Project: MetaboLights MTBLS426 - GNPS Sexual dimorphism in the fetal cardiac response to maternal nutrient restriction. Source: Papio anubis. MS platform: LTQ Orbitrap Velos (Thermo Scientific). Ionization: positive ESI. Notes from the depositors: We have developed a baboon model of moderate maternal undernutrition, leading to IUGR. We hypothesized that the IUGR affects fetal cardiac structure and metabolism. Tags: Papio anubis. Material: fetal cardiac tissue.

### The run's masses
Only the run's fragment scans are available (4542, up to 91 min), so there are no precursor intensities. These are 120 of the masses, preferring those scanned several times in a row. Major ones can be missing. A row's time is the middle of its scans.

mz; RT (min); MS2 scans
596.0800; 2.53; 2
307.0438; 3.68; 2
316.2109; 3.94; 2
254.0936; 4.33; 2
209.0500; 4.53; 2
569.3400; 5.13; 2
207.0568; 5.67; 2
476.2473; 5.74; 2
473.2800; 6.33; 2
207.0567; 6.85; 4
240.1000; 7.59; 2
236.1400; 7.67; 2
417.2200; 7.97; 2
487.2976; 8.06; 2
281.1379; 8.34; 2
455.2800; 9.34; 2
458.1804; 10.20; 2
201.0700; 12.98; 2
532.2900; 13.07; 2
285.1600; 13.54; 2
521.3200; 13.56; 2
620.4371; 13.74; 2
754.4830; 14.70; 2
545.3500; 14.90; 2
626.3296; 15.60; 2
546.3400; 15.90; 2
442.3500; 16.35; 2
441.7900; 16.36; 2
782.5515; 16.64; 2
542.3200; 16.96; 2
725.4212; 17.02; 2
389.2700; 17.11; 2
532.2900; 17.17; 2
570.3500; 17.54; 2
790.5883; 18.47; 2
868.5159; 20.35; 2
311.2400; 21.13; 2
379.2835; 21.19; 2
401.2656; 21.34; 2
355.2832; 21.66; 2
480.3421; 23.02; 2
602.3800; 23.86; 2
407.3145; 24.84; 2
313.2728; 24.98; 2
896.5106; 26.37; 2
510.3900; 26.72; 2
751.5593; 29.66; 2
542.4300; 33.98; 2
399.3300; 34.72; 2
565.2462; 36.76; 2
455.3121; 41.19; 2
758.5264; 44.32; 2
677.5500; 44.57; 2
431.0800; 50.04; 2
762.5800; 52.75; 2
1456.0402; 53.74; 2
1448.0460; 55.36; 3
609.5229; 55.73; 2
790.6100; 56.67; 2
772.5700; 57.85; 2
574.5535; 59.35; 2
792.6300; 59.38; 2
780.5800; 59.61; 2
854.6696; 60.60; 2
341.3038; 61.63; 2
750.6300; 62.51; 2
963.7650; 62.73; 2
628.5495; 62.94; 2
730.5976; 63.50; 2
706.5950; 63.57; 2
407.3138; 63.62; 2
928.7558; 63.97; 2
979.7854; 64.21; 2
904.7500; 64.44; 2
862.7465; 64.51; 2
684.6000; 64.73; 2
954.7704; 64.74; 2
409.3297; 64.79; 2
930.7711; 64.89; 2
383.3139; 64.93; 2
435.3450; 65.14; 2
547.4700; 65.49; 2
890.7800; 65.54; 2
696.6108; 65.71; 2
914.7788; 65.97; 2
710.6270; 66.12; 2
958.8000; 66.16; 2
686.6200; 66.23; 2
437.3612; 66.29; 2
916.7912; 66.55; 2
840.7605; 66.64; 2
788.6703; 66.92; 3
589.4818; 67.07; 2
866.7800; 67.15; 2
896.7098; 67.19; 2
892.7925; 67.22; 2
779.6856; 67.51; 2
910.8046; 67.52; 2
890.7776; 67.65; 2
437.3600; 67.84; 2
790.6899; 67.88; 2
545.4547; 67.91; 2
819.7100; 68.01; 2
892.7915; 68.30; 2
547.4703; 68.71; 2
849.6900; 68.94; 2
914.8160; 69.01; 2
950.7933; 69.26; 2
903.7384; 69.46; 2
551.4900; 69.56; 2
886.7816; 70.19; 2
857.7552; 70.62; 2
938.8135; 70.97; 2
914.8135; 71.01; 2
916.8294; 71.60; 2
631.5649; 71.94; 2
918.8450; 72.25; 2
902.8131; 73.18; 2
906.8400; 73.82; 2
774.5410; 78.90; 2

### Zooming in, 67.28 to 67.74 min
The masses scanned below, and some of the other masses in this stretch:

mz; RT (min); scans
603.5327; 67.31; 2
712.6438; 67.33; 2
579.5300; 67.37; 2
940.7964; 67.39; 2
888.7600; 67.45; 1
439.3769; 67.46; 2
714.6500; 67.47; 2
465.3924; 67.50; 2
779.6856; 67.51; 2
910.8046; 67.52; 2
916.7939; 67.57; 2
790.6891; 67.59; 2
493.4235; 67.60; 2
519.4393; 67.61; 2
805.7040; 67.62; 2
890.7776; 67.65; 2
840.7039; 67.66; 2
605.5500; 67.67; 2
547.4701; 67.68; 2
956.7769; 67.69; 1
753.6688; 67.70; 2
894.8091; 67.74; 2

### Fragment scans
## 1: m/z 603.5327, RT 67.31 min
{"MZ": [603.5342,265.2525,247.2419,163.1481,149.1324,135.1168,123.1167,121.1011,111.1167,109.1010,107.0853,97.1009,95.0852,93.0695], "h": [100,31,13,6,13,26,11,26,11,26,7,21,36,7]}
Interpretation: Ion C39H71O4+, likely [M+H-H2O]+ of C39H72O5; structure open. Class: Glycerolipids.
Fragment ions: 93.0695 C7H9+ | 95.0852 C7H11+ | 97.1009 C7H13+ | 107.0853 C8H11+ | 109.1010 C8H13+ | 111.1167 C8H15+ | 121.1011 C9H13+ | 123.1167 C9H15+ | 135.1168 C10H15+ | 149.1324 C11H17+ | 163.1481 C12H19+ | 247.2419 C18H31+ | 265.2525 C18H33O+ | 603.5342 C39H71O4+ precursor

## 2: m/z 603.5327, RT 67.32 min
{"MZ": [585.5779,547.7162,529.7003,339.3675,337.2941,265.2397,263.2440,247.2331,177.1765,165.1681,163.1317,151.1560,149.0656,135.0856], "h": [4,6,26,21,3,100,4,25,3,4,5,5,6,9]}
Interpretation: The ion is C39H71O4+. This scan alone may not settle the call. Some main peaks are unassigned, so the spectrum may be mixed.

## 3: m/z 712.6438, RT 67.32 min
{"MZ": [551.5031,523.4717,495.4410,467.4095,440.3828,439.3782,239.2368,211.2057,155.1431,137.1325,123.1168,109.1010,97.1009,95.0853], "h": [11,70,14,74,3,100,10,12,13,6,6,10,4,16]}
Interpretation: Lipid: TG 40:0 (C43H82O6, [M+NH4]+).
Fragment ions: 95.0853 C7H11+ | 109.1010 C8H13+ | 123.1168 C9H15+ | 137.1325 C10H17+ | 155.1431 C10H19O+ | 211.2057 C14H27O+ | 239.2368 C16H31O+ | 439.3782 C27H51O4+ | 467.4095 C29H55O4+ | 495.4410 C31H59O4+ | 523.4717 C33H63O4+ | 551.5031 C35H67O4+

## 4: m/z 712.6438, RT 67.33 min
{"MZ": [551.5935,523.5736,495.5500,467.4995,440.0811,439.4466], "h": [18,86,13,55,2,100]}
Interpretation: The ion is C43H86NO6+. This scan alone may not settle the call.

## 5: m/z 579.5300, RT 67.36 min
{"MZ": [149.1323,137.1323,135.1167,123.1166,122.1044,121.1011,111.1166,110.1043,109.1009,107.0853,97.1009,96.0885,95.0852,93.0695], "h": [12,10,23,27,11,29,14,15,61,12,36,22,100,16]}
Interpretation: By mass alone: 149.1323 C11H17+, 137.1323 C10H17+, 135.1167 C10H15+, 123.1166 C9H15+, 121.1011 C9H13+, 111.1166 C8H15+, 109.1009 C8H13+, 107.0853 C8H11+, 97.1009 C7H13+, 95.0852 C7H11+, 93.0695 C7H9+. Tentative formulas, best first: C37H71O4+, score 0.19.

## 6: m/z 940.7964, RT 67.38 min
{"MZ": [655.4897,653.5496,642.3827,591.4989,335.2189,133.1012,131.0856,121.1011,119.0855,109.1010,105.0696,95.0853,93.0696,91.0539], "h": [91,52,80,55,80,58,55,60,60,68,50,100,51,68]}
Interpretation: By mass alone: 133.1012 C10H13+, 131.0856 C10H11+, 121.1011 C9H13+, 119.0855 C9H11+, 109.1010 C8H13+, 105.0696 C8H9+, 95.0853 C7H11+, 93.0696 C7H9+, 91.0539 C7H7+. Possible markers: 91.0539 (benzyl or tropylium).

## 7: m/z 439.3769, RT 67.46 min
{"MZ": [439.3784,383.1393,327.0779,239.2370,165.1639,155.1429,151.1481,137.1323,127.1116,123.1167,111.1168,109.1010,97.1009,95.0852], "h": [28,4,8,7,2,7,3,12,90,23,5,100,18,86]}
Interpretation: The ion is C27H51O4+. Class: Glycerolipids.
Fragment ions: 95.0852 C7H11+ | 97.1009 C7H13+ | 109.1010 C8H13+ | 111.1168 C8H15+ | 123.1167 C9H15+ | 127.1116 C8H15O+ | 137.1323 C10H17+ | 155.1429 C10H19O+ | 239.2370 C16H31O+ | 439.3784 C27H51O4+ precursor

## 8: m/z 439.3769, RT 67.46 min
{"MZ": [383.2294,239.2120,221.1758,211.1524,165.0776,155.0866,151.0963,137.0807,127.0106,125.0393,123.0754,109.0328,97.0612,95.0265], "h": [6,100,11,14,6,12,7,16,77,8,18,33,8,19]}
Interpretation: The ion is C27H51O4+. This scan alone may not settle the call. Some main peaks are unassigned, so the spectrum may be mixed.

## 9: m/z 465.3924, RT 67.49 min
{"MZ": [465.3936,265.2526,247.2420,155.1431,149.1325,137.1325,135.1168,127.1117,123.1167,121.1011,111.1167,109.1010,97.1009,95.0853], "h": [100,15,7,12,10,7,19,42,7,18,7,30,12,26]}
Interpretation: The ion is C29H53O4+. Class: Glycerolipids.
Fragment ions: 95.0853 C7H11+ | 97.1009 C7H13+ | 109.1010 C8H13+ | 111.1167 C8H15+ | 121.1011 C9H13+ | 123.1167 C9H15+ | 127.1117 C8H15O+ | 135.1168 C10H15+ | 137.1325 C10H17+ | 149.1325 C11H17+ | 155.1431 C10H19O+ | 247.2420 C18H31+ | 265.2526 C18H33O+ | 465.3936 C29H53O4+ precursor

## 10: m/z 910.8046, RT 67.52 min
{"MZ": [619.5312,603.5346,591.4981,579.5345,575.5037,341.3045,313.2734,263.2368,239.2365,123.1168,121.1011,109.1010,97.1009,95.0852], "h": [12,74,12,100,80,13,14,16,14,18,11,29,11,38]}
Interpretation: Best ion formula, uncertain: C55H108NO8+.
Fragment ions: 95.0852 C7H11+ | 97.1009 C7H13+ | 109.1010 C8H13+ | 121.1011 C9H13+ | 123.1168 C9H15+ | 239.2365 C16H31O+ | 263.2368 C18H31O+ | 313.2734 C19H37O3+ | 341.3045 C21H41O3+ | 579.5345 C37H71O4+

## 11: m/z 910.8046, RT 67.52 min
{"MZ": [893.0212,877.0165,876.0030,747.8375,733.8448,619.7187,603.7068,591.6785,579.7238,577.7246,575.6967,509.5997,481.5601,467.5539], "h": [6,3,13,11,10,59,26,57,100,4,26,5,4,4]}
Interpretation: Best ion formula, uncertain: C55H108NO8+. This scan alone may not settle the call.

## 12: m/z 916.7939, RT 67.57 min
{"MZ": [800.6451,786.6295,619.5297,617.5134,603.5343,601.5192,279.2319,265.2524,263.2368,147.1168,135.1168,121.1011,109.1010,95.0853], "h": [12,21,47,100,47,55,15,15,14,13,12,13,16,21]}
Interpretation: Best ion formula, uncertain: C57H106NO7+.
Fragment ions: 95.0853 C7H11+ | 109.1010 C8H13+ | 121.1011 C9H13+ | 135.1168 C10H15+ | 147.1168 C11H15+ | 263.2368 C18H31O+ | 265.2524 C18H33O+ | 279.2319 C18H31O2+ | 601.5192 C39H69O4+ | 603.5343 C39H71O4+ | 617.5134 C39H69O5+ | 619.5297 C39H71O5+

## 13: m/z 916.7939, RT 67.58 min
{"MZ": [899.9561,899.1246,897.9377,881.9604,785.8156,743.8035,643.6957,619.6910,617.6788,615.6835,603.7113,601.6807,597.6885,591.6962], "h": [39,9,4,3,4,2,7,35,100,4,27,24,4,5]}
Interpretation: The ion is C57H106NO7+. This scan alone may not settle the call.

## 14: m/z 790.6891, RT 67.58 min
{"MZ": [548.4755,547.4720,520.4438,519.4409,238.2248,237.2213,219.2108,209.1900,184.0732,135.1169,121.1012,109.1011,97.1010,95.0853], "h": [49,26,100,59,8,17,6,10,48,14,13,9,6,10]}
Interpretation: [M+NH4]+ of TG 46:3, C49H88O6 (rule-based lipid annotation).
Fragment ions: 95.0853 C7H11+ | 97.1010 C7H13+ | 109.1011 C8H13+ | 121.1012 C9H13+ | 135.1169 C10H15+ | 209.1900 C14H25O+ | 219.2108 C16H27+ | 237.2213 C16H29O+ | 519.4409 C33H59O4+ | 547.4720 C35H63O4+

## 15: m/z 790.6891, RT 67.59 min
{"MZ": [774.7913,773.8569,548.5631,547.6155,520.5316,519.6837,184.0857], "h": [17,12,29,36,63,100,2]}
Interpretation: The ion is C49H92NO6+. This scan alone may not settle the call.

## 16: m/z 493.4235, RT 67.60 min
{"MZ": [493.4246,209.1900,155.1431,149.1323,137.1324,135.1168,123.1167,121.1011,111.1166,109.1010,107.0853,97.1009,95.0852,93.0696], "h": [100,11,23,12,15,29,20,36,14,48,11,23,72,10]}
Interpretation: The ion is C31H57O4+. Class: Glycerolipids.
Fragment ions: 93.0696 C7H9+ | 95.0852 C7H11+ | 97.1009 C7H13+ | 107.0853 C8H11+ | 109.1010 C8H13+ | 111.1166 C8H15+ | 121.1011 C9H13+ | 123.1167 C9H15+ | 135.1168 C10H15+ | 137.1324 C10H17+ | 149.1323 C11H17+ | 155.1431 C10H19O+ | 209.1900 C14H25O+ | 493.4246 C31H57O4+ precursor

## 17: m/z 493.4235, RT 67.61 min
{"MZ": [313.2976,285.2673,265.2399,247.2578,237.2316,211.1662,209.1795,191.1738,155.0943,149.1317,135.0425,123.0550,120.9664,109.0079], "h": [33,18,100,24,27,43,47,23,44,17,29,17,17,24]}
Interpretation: The ion is C31H57O4+. This scan alone may not settle the call. Some main peaks are unassigned, so the spectrum may be mixed.

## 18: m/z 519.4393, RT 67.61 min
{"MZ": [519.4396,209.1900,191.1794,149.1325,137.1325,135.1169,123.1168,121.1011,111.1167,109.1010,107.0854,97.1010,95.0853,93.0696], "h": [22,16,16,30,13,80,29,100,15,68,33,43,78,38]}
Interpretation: The ion is C33H59O4+. Class: Glycerolipids.
Fragment ions: 93.0696 C7H9+ | 95.0853 C7H11+ | 97.1010 C7H13+ | 107.0854 C8H11+ | 109.1010 C8H13+ | 111.1167 C8H15+ | 121.1011 C9H13+ | 123.1168 C9H15+ | 135.1169 C10H15+ | 137.1325 C10H17+ | 149.1325 C11H17+ | 191.1794 C14H23+ | 209.1900 C14H25O+ | 519.4396 C33H59O4+ precursor

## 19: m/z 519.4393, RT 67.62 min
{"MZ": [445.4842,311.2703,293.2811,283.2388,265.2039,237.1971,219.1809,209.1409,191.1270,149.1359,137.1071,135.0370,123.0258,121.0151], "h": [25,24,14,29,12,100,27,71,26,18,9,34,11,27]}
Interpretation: The ion is C33H59O4+. This scan alone may not settle the call. Some main peaks are unassigned, so the spectrum may be mixed.

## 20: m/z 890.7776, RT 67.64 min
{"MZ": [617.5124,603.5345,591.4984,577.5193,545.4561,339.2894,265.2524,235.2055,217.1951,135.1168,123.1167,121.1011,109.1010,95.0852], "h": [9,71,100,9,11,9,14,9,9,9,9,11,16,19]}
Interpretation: Best ion formula, uncertain: C55H104NO7+.
Fragment ions: 95.0852 C7H11+ | 109.1010 C8H13+ | 121.1011 C9H13+ | 123.1167 C9H15+ | 135.1168 C10H15+ | 217.1951 C16H25+ | 235.2055 C16H27O+ | 265.2524 C18H33O+ | 339.2894 C21H39O3+ | 545.4561 C35H61O4+ | 577.5193 C37H69O4+ | 591.4984 C37H67O5+ | 603.5345 C39H71O4+ | 617.5124 C39H69O5+

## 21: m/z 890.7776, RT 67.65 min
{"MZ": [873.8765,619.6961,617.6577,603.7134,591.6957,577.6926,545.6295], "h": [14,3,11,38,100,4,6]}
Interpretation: The ion is C55H104NO7+. This scan alone may not settle the call.

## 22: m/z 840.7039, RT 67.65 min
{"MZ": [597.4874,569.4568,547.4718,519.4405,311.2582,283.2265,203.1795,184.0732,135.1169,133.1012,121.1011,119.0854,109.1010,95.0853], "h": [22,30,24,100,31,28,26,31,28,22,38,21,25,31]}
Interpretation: Level 3: TG 50:6 | C53H90O6 | [M+NH4]+.
Fragment ions: 95.0853 C7H11+ | 109.1010 C8H13+ | 119.0854 C9H11+ | 121.1011 C9H13+ | 133.1012 C10H13+ | 135.1169 C10H15+ | 203.1795 C15H23+ | 283.2265 C17H31O3+ | 311.2582 C19H35O3+ | 519.4405 C33H59O4+ | 547.4718 C35H63O4+ | 569.4568 C37H61O4+ | 597.4874 C39H65O4+

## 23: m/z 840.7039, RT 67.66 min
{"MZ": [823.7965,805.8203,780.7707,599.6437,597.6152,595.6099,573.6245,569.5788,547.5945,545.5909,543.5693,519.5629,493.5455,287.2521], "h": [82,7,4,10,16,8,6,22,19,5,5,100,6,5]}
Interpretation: The ion is C53H94NO6+. This scan alone may not settle the call.

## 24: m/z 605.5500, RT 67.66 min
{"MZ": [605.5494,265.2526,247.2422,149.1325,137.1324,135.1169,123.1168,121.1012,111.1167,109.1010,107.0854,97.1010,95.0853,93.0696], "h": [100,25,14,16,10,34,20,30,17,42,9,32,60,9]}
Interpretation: The ion is C39H73O4+. Class: Glycerolipids.
Fragment ions: 93.0696 C7H9+ | 95.0853 C7H11+ | 97.1010 C7H13+ | 107.0854 C8H11+ | 109.1010 C8H13+ | 111.1167 C8H15+ | 121.1012 C9H13+ | 123.1168 C9H15+ | 135.1169 C10H15+ | 137.1324 C10H17+ | 149.1325 C11H17+ | 247.2422 C18H31+ | 265.2526 C18H33O+ | 605.5494 C39H73O4+ precursor

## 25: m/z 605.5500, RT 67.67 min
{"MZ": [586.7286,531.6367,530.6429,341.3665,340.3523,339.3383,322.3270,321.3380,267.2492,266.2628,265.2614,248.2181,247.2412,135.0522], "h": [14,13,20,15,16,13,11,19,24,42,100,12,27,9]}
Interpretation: The ion is C39H73O4+. This scan alone may not settle the call.

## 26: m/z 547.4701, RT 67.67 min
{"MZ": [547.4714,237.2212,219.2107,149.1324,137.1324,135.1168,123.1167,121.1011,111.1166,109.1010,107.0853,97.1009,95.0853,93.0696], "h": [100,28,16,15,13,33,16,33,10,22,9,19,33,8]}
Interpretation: The ion is C35H63O4+. Class: Glycerolipids.
Fragment ions: 93.0696 C7H9+ | 95.0853 C7H11+ | 97.1009 C7H13+ | 107.0853 C8H11+ | 109.1010 C8H13+ | 111.1166 C8H15+ | 121.1011 C9H13+ | 123.1167 C9H15+ | 135.1168 C10H15+ | 137.1324 C10H17+ | 149.1324 C11H17+ | 219.2107 C16H27+ | 237.2212 C16H29O+ | 547.4714 C35H63O4+ precursor

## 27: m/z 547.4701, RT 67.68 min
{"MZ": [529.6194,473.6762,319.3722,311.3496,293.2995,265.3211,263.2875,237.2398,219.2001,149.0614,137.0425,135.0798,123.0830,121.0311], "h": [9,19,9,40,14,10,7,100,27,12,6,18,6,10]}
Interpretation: The ion is C35H63O4+. This scan alone may not settle the call. Some main peaks are unassigned, so the spectrum may be mixed.

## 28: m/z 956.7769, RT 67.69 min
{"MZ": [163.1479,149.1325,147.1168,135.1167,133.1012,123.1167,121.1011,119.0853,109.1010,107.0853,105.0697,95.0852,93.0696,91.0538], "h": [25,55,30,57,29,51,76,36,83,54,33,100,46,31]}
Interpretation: By mass alone: 163.1479 C12H19+, 149.1325 C11H17+, 147.1168 C11H15+, 135.1167 C10H15+, 133.1012 C10H13+, 123.1167 C9H15+, 121.1011 C9H13+, 119.0853 C9H11+, 109.1010 C8H13+, 107.0853 C8H11+, 105.0697 C8H9+, 95.0852 C7H11+, 93.0696 C7H9+, 91.0538 C7H7+. Possible markers: 91.0538 (benzyl or tropylium).

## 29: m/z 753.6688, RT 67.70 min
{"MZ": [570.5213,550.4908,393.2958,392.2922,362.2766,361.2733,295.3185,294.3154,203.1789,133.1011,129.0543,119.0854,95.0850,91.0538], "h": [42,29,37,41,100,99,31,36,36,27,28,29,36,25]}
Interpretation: By mass alone: 133.1011 C10H13+, 119.0854 C9H11+, 95.0850 C7H11+, 91.0538 C7H7+. Possible markers: 91.0538 (benzyl or tropylium).

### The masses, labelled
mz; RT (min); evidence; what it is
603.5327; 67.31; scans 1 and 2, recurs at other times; probably C39H72O5 [M+H-H2O]+ (perhaps background, or a peak's tail)
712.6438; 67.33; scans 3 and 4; TG 40:0, C43H82O6 [M+NH4]+
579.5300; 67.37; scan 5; unknown
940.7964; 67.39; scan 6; unknown
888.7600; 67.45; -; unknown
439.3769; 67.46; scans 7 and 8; C27H51O4+
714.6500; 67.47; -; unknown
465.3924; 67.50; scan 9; C29H53O4+
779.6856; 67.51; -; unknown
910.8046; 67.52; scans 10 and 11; tentatively C55H108NO8+
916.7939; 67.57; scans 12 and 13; tentatively C57H106NO7+
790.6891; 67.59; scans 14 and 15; TG 46:3, C49H88O6 [M+NH4]+
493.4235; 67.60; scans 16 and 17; C31H57O4+
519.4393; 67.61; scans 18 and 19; C33H59O4+
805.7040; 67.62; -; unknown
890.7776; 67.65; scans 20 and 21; tentatively C55H104NO7+
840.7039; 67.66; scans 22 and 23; TG 50:6, C53H90O6 [M+NH4]+
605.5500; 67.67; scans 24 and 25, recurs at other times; C39H73O4+ (perhaps background, or a peak's tail)
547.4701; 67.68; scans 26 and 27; C35H63O4+
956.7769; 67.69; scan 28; unknown
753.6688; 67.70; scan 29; unknown
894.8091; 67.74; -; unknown